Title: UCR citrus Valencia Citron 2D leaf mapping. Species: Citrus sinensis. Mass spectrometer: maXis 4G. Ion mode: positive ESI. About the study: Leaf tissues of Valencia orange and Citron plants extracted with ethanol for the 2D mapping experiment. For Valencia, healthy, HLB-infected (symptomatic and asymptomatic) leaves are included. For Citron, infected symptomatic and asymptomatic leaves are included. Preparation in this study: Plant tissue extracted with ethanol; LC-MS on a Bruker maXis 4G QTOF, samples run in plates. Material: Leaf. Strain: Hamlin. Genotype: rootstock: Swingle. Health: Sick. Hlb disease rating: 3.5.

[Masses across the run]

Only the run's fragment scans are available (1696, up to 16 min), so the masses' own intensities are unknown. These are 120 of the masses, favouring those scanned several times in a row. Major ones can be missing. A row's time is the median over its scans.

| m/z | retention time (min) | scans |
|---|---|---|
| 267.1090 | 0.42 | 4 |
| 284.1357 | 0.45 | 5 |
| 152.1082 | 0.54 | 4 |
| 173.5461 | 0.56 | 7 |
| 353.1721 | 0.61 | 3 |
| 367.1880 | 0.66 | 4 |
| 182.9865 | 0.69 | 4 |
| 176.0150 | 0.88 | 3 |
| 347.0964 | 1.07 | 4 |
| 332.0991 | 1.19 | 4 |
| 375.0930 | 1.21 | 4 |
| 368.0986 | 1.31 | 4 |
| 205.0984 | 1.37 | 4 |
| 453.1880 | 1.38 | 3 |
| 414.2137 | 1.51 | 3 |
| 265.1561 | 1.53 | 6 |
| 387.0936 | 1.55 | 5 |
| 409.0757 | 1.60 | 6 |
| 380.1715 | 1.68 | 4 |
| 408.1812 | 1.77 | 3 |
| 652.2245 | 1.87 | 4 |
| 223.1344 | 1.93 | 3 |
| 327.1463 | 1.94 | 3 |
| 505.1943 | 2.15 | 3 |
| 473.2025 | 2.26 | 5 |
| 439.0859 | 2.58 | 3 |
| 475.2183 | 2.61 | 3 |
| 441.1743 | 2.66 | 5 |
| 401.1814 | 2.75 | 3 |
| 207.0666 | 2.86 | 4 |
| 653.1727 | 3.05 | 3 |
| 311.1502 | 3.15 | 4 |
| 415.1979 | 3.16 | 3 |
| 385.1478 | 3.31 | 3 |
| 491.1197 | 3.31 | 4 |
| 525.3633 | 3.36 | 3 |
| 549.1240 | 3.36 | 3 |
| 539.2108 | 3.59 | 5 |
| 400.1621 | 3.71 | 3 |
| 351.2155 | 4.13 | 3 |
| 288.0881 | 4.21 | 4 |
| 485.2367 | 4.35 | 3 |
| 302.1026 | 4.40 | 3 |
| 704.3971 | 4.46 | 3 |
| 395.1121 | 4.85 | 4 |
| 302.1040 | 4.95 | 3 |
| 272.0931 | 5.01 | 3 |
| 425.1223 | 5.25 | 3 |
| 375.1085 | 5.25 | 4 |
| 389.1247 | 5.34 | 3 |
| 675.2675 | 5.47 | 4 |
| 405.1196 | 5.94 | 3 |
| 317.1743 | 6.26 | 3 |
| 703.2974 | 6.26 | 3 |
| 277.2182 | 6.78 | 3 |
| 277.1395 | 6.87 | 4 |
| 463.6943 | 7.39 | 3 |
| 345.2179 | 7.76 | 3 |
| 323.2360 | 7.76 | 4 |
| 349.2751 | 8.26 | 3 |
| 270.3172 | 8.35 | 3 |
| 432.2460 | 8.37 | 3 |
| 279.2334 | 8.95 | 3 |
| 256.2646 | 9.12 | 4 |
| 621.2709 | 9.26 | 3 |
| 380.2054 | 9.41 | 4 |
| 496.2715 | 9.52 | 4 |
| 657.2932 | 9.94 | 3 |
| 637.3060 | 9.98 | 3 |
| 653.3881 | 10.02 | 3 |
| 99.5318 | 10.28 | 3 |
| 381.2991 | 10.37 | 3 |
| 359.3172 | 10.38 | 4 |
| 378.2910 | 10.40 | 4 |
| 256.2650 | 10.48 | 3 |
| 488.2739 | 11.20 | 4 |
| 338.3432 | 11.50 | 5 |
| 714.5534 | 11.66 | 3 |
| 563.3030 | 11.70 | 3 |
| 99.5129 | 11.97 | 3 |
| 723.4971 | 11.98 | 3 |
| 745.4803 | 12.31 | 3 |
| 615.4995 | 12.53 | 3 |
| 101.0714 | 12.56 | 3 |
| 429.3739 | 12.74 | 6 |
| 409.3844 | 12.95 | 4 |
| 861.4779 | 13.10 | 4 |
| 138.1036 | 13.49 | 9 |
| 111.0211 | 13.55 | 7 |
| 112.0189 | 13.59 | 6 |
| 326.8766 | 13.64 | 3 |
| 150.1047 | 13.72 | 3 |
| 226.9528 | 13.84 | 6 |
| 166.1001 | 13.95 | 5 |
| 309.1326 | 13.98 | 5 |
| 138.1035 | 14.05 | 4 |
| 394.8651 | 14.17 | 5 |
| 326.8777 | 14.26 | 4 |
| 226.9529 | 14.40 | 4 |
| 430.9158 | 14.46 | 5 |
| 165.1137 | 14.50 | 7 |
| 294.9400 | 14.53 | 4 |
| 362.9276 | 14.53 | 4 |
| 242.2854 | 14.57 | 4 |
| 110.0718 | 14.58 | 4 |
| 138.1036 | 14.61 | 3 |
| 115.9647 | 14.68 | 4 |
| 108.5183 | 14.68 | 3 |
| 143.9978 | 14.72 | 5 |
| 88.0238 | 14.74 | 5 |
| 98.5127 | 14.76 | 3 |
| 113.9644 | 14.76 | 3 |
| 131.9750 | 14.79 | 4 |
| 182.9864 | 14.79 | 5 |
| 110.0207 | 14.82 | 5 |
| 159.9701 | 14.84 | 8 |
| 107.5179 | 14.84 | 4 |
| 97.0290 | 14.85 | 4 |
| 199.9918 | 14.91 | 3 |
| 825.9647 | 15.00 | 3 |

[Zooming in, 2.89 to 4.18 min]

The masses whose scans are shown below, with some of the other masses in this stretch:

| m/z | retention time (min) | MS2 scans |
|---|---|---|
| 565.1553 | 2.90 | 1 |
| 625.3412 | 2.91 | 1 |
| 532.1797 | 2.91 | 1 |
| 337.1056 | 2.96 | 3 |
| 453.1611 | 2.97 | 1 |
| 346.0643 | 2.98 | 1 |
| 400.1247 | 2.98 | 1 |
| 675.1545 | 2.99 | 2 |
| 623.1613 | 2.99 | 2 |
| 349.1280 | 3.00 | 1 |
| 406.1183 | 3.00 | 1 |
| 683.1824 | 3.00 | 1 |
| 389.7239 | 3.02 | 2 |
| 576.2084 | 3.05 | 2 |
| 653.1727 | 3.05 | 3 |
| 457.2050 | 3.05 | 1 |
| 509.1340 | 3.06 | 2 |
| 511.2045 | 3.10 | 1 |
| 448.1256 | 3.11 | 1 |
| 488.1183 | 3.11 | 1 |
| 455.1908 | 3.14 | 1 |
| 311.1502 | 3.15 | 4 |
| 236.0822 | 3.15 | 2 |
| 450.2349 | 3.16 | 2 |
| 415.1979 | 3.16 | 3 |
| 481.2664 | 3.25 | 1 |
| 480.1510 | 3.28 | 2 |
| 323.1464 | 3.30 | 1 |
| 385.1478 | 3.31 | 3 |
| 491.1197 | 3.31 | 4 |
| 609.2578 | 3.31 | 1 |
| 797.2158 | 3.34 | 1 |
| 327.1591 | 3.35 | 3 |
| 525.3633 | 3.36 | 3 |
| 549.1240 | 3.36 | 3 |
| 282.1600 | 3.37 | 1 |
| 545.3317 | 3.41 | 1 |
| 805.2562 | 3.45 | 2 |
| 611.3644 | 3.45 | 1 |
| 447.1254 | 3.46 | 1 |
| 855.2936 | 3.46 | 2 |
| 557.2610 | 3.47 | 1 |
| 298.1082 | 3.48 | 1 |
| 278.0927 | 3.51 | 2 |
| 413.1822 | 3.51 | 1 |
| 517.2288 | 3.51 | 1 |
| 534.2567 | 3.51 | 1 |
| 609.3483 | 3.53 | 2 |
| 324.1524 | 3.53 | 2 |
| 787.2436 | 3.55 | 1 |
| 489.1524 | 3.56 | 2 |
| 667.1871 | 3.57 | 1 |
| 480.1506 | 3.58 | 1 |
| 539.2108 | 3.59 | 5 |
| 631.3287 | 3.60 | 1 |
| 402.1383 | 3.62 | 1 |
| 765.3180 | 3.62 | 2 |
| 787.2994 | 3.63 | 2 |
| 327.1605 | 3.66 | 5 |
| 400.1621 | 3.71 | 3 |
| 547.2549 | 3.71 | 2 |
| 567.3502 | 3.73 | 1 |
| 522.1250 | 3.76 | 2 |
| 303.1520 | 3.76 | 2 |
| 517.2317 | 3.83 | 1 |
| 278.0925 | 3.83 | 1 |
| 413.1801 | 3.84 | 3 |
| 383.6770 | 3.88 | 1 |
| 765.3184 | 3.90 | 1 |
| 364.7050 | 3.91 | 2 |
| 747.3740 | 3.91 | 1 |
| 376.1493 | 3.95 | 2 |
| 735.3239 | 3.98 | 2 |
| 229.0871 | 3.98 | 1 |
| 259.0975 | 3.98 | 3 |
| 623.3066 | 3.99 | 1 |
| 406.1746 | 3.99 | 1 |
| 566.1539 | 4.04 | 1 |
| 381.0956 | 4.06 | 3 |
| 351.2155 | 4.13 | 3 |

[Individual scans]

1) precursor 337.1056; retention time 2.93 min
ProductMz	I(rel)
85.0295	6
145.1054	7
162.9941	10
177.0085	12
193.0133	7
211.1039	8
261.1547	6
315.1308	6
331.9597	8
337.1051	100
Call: Tentative composition C18H18NaO5+. This scan alone may not settle the call.

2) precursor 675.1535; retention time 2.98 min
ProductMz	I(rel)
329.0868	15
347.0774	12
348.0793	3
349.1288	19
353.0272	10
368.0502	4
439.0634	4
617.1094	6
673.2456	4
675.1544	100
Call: Likely formula C29H32O17 ([M+Na]+, ion C29H32NaO17+).
Structure candidates for C29H32O17 [M+Na]+, most likely first:
  COc1cc(-c2oc3c(OC)c(O)cc(O)c3c(=O)c2OC2OC(COC(=O)CC(C)(O)CC(=O)O)C(O)C(O)C2O)ccc1O 0.44
  COc1cc(-c2oc3cc(O)c(OC)c(O)c3c(=O)c2OC2OC(COC(=O)CC(C)(O)CC(=O)O)C(O)C(O)C2O)ccc1O (in silico) 0.03
  none of these 0.53
Peaks:
  675.1544: C29H32NaO17+ precursor
  349.1288: C18H21O7+
  347.0774: C17H15O8+

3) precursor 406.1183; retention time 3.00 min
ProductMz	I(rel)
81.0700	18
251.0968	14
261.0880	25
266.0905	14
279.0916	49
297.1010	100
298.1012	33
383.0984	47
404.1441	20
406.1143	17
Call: Small ions: 81.0700 C6H9+.

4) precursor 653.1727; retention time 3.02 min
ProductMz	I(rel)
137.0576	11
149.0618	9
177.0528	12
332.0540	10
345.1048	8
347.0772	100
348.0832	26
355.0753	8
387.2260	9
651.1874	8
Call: Comes out with scan 2, and the two masses fit one molecule, C29H32O17, as [M+Na]+ there and [M+H]+ here. So this ion is probably C29H33O17+.
Peaks:
  347.0772: C17H15O8+
  345.1048: C11H21O12+

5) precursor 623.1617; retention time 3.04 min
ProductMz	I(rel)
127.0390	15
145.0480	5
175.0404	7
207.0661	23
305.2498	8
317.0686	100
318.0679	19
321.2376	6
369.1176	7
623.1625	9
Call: Tentatively COc1cc(-c2oc3cc(O)cc(O)c3c(=O)c2OC2OC(COC(=O)CC(C)(O)CC(=O)O)C(O)C(O)C2O)ccc1O or a related isomer (C28H30O16, [M+H]+).
Structure candidates for C28H30O16 [M+H]+, most likely first:
  COc1cc(-c2oc3cc(O)cc(O)c3c(=O)c2OC2OC(COC(=O)CC(C)(O)CC(=O)O)C(O)C(O)C2O)ccc1O 0.23
  none of these 0.77
Peaks:
  623.1625: C28H31O16+ precursor
  369.1176: C17H21O9+
  317.0686: C9H17O12+
  207.0661: C11H11O4+
  175.0404: C10H7O3+
  145.0480: C6H9O4+
  127.0390: C6H7O3+

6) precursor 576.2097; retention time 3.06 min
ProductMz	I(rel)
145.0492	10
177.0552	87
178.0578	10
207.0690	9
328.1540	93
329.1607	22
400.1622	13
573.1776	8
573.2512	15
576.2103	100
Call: Likely formula C28H33NO12 ([M+H]+, ion C28H34NO12+). This scan alone may not settle the call.
Peaks:
  576.2103: C28H34NO12+ precursor
  400.1622: C18H26NO9+
  329.1607: C16H25O7+
  328.1540: C19H22NO4+
  177.0552: C10H9O3+
  145.0492: C6H9O4+

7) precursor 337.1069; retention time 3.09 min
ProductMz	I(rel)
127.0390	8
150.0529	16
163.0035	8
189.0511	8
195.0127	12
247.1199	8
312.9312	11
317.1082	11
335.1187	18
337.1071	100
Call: Tentative composition C20H17O5+. This scan alone may not settle the call.

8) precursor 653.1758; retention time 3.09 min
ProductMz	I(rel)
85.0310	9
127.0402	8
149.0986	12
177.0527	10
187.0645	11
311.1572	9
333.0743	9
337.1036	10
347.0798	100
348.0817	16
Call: Elutes with scan 2, and together they fit one molecule, C29H32O17, as [M+Na]+ there and [M+H]+ here. That would make the ion C29H33O17+.
Structure candidates for C29H32O17 [M+H]+, most likely first:
  COc1cc(-c2oc3cc(O)cc(O)c3c(=O)c2OC2OC(COC(=O)CC(C)(O)CC(=O)O)C(O)C(O)C2O)cc(OC)c1O (in silico) 0.11
  COc1cc(-c2oc3c(OC)c(O)cc(O)c3c(=O)c2OC2OC(COC(=O)CC(C)(O)CC(=O)O)C(O)C(O)C2O)ccc1O 0.09
  none of these 0.80
Peaks:
  347.0798: C10H19O13+
  333.0743: C20H13O5+
  127.0402: C6H7O3+

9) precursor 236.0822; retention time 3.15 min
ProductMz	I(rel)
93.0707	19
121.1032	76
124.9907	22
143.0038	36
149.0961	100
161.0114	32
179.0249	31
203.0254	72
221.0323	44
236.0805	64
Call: Small ions: 93.0707 C7H9+.

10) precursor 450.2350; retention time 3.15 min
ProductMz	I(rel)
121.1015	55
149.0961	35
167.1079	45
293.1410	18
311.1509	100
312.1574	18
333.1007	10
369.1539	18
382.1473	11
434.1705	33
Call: Likely formula C20H32O10 ([M+NH4]+, ion C20H36NO10+). Much of the strong signal is not assigned to this ion.

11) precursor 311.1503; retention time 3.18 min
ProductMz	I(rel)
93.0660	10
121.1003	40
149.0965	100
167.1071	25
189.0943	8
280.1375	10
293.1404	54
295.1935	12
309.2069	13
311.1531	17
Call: Tentative composition C16H23O6+. May be an in-source fragment.
Peaks:
  293.1404: C16H21O5+ loss of H2O
  167.1071: C10H15O2+
  149.0965: C10H13O+
  121.1003: C9H13+

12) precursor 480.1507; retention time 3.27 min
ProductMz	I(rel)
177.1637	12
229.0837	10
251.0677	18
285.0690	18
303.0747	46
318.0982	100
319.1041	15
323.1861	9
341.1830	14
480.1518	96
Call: Tentative composition C22H26NO11+.
Peaks:
  480.1518: C22H26NO11+ precursor
  318.0982: C16H16NO6+
  251.0677: C16H11O3+
  229.0837: C14H13O3+
  177.1637: C13H21+

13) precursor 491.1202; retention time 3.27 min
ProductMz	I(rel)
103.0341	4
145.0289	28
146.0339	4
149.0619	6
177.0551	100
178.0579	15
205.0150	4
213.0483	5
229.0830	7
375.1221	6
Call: Composition C23H23O12+; not identified further. This scan alone may not settle the call.
Peaks:
  177.0551: C10H9O3+
  145.0289: C9H5O2+

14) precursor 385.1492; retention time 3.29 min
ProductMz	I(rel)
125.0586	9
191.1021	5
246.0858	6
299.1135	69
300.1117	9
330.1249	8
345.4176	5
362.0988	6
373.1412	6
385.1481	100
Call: Tentative composition C22H25O4S+. This scan alone may not settle the call.

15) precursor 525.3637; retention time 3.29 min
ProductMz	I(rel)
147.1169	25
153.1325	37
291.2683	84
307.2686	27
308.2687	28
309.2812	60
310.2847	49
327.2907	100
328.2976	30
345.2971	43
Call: Tentative composition C26H53O10+. This scan alone may not settle the call. Much of the strong signal is not assigned to this ion.

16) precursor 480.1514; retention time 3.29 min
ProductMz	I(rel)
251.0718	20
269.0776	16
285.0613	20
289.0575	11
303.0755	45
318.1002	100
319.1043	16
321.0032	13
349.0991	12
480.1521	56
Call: Composition C22H26NO11+; not identified further. This scan alone may not settle the call.

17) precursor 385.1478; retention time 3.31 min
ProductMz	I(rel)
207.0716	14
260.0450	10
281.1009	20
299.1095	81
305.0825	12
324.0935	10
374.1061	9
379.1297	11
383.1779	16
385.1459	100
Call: Tentatively Elafibranor, CSc1ccc(C(=O)C=Cc2cc(C)c(OC(C)(C)C(=O)O)c(C)c2)cc1 (C22H24O4S, [M+H]+).
Structure candidates for C22H24O4S [M+H]+, most likely first:
  Elafibranor, CSc1ccc(C(=O)C=Cc2cc(C)c(OC(C)(C)C(=O)O)c(C)c2)cc1 0.58
  none of these 0.42
Peaks:
  385.1459: C22H25O4S+ precursor
  305.0825: C16H17O4S+ loss of C6H8
  299.1095: C18H19O2S+ loss of C4H6O2
  281.1009: C18H17OS+

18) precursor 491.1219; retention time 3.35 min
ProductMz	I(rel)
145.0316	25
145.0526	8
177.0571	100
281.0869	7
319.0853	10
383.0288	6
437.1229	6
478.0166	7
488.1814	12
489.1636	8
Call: Composition C23H23O12+; not identified further. This scan alone may not settle the call. Much of the strong signal is not assigned to this ion.

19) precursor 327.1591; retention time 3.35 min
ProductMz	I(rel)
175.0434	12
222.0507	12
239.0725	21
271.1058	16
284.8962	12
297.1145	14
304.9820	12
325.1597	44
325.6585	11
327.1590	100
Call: Tentative composition C20H23O4+. Much of the strong signal is not assigned to this ion.

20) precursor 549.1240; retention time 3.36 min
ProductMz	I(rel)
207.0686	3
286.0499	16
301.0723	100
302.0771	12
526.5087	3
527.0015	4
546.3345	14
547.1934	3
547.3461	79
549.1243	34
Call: Composition C25H25O14+; not identified further. This scan alone may not settle the call.

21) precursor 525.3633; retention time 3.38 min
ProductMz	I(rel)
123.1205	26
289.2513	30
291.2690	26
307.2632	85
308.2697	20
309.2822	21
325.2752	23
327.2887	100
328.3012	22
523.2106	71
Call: Tentative composition C26H53O10+. This scan alone may not settle the call. Much of the strong signal is not assigned to this ion.

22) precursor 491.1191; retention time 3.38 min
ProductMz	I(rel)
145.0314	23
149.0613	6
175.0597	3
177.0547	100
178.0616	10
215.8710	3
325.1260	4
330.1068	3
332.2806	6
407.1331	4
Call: Tentative composition C23H23O12+.
Peaks:
  407.1331: C20H23O9+ loss of C3O3
  177.0547: C10H9O3+

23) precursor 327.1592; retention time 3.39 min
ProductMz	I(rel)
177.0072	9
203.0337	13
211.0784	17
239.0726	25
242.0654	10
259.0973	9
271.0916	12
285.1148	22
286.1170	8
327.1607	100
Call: Tentative composition C20H23O4+.

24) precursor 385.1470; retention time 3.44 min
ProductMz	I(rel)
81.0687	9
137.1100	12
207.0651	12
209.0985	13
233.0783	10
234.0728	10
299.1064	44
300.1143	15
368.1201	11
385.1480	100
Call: Tentatively Elafibranor, CSc1ccc(C(=O)C=Cc2cc(C)c(OC(C)(C)C(=O)O)c(C)c2)cc1 (C22H24O4S, [M+H]+).

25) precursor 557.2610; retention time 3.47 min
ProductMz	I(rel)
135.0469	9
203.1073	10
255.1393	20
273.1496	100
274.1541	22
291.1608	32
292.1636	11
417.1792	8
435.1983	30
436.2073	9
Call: Likely formula C27H40O12 ([M+H]+, ion C27H41O12+).
Peaks:
  435.1983: C23H31O8+
  291.1608: C17H23O4+
  273.1496: C17H21O3+
  255.1393: C17H19O2+
  203.1073: C13H15O2+

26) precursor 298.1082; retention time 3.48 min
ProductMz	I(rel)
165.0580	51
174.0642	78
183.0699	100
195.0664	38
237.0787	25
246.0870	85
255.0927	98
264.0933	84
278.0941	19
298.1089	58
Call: No confident match or formula.

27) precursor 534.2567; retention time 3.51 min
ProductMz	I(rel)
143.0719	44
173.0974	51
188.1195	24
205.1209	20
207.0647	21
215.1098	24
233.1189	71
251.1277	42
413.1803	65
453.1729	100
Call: No annotation.

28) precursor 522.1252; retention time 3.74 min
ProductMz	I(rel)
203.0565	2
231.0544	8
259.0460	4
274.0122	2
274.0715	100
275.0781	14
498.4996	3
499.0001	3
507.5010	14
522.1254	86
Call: Ranked ion formulas (unconfirmed): C23H24NO13+ 0.43; C15H30N3O13P2+ 0.10.

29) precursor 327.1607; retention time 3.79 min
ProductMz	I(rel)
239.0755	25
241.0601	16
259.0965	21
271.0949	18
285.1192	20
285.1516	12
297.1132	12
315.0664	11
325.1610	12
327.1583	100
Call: Tentative composition C20H23O4+. This scan alone may not settle the call.

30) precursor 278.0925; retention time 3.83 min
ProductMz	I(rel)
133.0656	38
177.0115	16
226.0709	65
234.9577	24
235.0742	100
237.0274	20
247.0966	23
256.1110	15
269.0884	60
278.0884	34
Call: No confident match or formula.

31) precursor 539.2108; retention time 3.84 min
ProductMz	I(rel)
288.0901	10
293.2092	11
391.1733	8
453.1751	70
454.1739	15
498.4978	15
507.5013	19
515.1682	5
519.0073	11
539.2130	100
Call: Ranked ion formulas (unconfirmed): C26H36KN4O4S+ 0.48.

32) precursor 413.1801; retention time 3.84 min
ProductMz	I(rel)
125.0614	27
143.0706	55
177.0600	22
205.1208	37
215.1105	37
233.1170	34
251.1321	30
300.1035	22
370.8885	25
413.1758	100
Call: Precursor loses C6H12O6 to 233.1170.

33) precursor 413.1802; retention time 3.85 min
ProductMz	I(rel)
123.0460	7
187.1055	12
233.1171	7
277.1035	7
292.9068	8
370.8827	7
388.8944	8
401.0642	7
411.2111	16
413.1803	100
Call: Tentative composition C18H30NaO9+. This scan alone may not settle the call.

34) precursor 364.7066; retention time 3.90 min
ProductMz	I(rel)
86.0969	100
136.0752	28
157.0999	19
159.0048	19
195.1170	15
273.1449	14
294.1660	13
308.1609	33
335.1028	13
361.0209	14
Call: Small ions: 86.0969 C5H12N+.

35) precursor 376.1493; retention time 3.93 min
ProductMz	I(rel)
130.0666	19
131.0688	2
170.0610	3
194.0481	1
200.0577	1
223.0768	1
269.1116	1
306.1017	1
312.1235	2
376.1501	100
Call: Tentative composition C22H22N3OS+. This scan alone may not settle the call.

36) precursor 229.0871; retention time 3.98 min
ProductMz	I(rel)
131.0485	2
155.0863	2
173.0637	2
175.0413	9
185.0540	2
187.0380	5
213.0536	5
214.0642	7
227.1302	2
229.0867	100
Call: Composition C14H13O3+; not identified further.

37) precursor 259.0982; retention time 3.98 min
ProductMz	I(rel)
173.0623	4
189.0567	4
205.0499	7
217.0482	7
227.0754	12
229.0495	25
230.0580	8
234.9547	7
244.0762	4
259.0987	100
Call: Likely formula C15H14O4 ([M+H]+, ion C15H15O4+). This scan alone may not settle the call.
Peaks:
  259.0987: C15H15O4+ precursor
  229.0495: C13H9O4+ loss of C2H6
  217.0482: C12H9O4+ loss of C3H6
  205.0499: C11H9O4+ loss of C4H6

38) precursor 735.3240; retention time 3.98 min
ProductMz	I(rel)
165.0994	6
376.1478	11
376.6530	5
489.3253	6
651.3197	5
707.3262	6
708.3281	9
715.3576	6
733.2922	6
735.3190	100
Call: Likely formula C37H44N8O7 ([M+Na]+, ion C37H44N8NaO7+). This scan alone may not settle the call.
Peaks:
  735.3190: C37H44N8NaO7+ precursor
  707.3262: C36H44N8NaO6+ loss of CO

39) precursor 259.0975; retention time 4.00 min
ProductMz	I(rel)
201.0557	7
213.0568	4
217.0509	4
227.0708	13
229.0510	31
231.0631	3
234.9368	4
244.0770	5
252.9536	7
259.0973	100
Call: Likely formula C15H14O4 ([M+H]+, ion C15H15O4+).
Structure candidates for C15H14O4 [M+H]+, most likely first:
  5-Methoxyseselin, COc1cc2c(c3oc(=O)ccc13)C=CC(C)(C)O2 0.10
  Xanthoxyletin, COc1c2c(cc3oc(=O)ccc13)OC(C)(C)C=C2 0.09
  Alloxanthoxyletin, COc1cc2oc(=O)ccc2c2c1C=CC(C)(C)O2 0.07
  4-methoxy-8,8-dimethylpyrano[2,3-f]chromen-2-one, COc1cc(=O)oc2c3c(ccc12)OC(C)(C)C=C3 0.05
  none of these 0.69
Peaks:
  259.0973: C15H15O4+ precursor
  231.0631: C13H11O4+ loss of C2H4
  229.0510: C13H9O4+ loss of C2H6
  227.0708: C14H11O3+ loss of CH4O
  217.0509: C12H9O4+ loss of C3H6
  201.0557: C12H9O3+ loss of C3H6O

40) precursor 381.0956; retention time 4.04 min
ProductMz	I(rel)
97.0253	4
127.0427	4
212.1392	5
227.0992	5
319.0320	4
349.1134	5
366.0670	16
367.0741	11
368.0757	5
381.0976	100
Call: Tentative composition C19H18NaO7+. This scan alone may not settle the call.

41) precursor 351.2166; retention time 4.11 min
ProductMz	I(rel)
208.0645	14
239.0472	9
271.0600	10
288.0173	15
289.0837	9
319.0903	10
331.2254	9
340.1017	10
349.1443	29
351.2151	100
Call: Tentative composition C18H32NaO5+. This ion alone may not settle the call.

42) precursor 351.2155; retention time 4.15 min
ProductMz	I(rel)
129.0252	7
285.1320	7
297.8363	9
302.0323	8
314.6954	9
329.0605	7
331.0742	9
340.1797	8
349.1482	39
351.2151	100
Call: Tentative composition C18H32NaO5+. This ion alone may not settle the call.

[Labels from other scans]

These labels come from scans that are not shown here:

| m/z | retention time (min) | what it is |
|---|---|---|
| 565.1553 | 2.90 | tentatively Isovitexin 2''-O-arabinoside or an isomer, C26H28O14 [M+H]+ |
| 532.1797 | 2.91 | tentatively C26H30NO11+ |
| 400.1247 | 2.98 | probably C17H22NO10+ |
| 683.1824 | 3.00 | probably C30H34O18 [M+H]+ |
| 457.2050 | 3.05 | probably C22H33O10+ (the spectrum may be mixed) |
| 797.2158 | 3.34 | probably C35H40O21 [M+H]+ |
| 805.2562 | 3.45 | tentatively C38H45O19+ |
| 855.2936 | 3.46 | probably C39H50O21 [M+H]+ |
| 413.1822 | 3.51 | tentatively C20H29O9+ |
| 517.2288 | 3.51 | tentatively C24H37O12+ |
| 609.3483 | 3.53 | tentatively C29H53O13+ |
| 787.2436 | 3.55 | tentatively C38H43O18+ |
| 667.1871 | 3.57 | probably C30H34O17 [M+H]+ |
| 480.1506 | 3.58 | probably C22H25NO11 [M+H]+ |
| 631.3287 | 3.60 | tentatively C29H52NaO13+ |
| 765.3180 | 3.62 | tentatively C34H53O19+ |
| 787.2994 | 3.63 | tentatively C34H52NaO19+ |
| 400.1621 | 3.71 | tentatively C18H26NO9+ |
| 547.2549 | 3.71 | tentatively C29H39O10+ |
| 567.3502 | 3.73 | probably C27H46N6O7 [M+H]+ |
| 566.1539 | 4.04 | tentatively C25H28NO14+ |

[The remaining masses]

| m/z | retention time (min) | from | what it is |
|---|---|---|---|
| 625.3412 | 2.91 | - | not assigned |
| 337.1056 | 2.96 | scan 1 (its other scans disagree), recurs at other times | tentatively C18H18NaO5+ (perhaps background, or a peak's tail) |
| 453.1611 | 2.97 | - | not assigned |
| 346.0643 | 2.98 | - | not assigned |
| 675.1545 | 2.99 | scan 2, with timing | probably [M+Na]+ of the molecule that gives 653.1727 (C29H32O17) |
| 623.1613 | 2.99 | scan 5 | tentatively COc1cc(-c2oc3cc(O)cc(O)c3c(=O)c2OC2OC(COC(=O)CC(C)(O)CC(=O)O)C(O)C(O)C2O)ccc1O or an isomer, C28H30O16 [M+H]+ |
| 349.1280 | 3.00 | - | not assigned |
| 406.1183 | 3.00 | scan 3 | not assigned |
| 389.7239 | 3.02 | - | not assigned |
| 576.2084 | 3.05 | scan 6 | probably C28H33NO12 [M+H]+ |
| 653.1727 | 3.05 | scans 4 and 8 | probably C29H32O17 [M+H]+ |
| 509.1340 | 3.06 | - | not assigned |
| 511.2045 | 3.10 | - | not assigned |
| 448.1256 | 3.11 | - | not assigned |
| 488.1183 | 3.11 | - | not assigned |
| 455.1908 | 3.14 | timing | probably [M+Na]+ of the molecule that gives 450.2349 (C20H32O10) |
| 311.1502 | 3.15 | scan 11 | tentatively C16H23O6+ |
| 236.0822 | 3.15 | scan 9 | not assigned |
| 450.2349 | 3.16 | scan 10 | probably C20H32O10 [M+NH4]+ (the spectrum may be mixed) |
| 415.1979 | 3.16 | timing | probably [M+H-H2O]+ of the molecule that gives 450.2349 (C20H32O10) |
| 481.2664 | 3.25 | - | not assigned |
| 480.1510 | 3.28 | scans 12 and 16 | tentatively C22H26NO11+ |
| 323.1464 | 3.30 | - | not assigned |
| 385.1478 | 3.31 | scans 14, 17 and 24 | tentatively Elafibranor, C22H24O4S [M+H]+ |
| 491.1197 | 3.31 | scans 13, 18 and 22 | probably C23H23O12+ |
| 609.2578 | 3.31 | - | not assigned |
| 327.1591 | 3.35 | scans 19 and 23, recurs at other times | tentatively C20H23O4+ (the spectrum may be mixed) (perhaps background, or a peak's tail) |
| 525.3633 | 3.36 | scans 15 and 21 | tentatively C26H53O10+ (the spectrum may be mixed) |
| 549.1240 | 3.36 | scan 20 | probably C25H25O14+ |
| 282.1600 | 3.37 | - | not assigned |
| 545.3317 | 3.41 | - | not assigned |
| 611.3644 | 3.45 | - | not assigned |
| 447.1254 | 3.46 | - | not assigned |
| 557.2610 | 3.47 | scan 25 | probably C27H40O12 [M+H]+ |
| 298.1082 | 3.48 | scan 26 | not assigned |
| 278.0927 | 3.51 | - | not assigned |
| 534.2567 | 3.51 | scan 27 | not assigned |
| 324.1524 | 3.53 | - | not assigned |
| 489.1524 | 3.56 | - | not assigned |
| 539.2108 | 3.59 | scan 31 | not assigned |
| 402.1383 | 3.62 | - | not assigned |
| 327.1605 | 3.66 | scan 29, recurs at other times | tentatively C20H23O4+ (perhaps background, or a peak's tail) |
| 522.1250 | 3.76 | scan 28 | not assigned |
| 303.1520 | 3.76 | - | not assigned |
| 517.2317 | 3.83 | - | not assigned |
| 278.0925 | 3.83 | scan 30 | not assigned |
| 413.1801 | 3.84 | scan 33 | tentatively C18H30NaO9+ |
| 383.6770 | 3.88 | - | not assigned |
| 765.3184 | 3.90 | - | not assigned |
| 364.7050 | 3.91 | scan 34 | not assigned |
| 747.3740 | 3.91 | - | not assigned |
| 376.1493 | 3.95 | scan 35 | tentatively C22H22N3OS+ |
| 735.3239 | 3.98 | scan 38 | probably C37H44N8O7 [M+Na]+ |
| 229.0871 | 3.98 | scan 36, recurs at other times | probably C14H13O3+ (perhaps background, or a peak's tail) |
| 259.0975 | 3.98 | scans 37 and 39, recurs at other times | probably C15H14O4 [M+H]+ (perhaps background, or a peak's tail) |
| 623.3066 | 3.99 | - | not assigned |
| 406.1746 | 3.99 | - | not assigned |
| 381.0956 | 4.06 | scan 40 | tentatively C19H18NaO7+ |
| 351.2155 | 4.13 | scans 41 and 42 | tentatively C18H32NaO5+ |

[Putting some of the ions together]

- At 3.05 min, 2 masses probably come from one molecule, C29H32O17: 653.1727 [M+H]+ and 675.1545 [M+Na]+.
- At 3.16 min, 3 masses probably come from one molecule, C20H32O10: 450.2349 [M+NH4]+, 455.1908 [M+Na]+ and 415.1979 [M+H-H2O]+.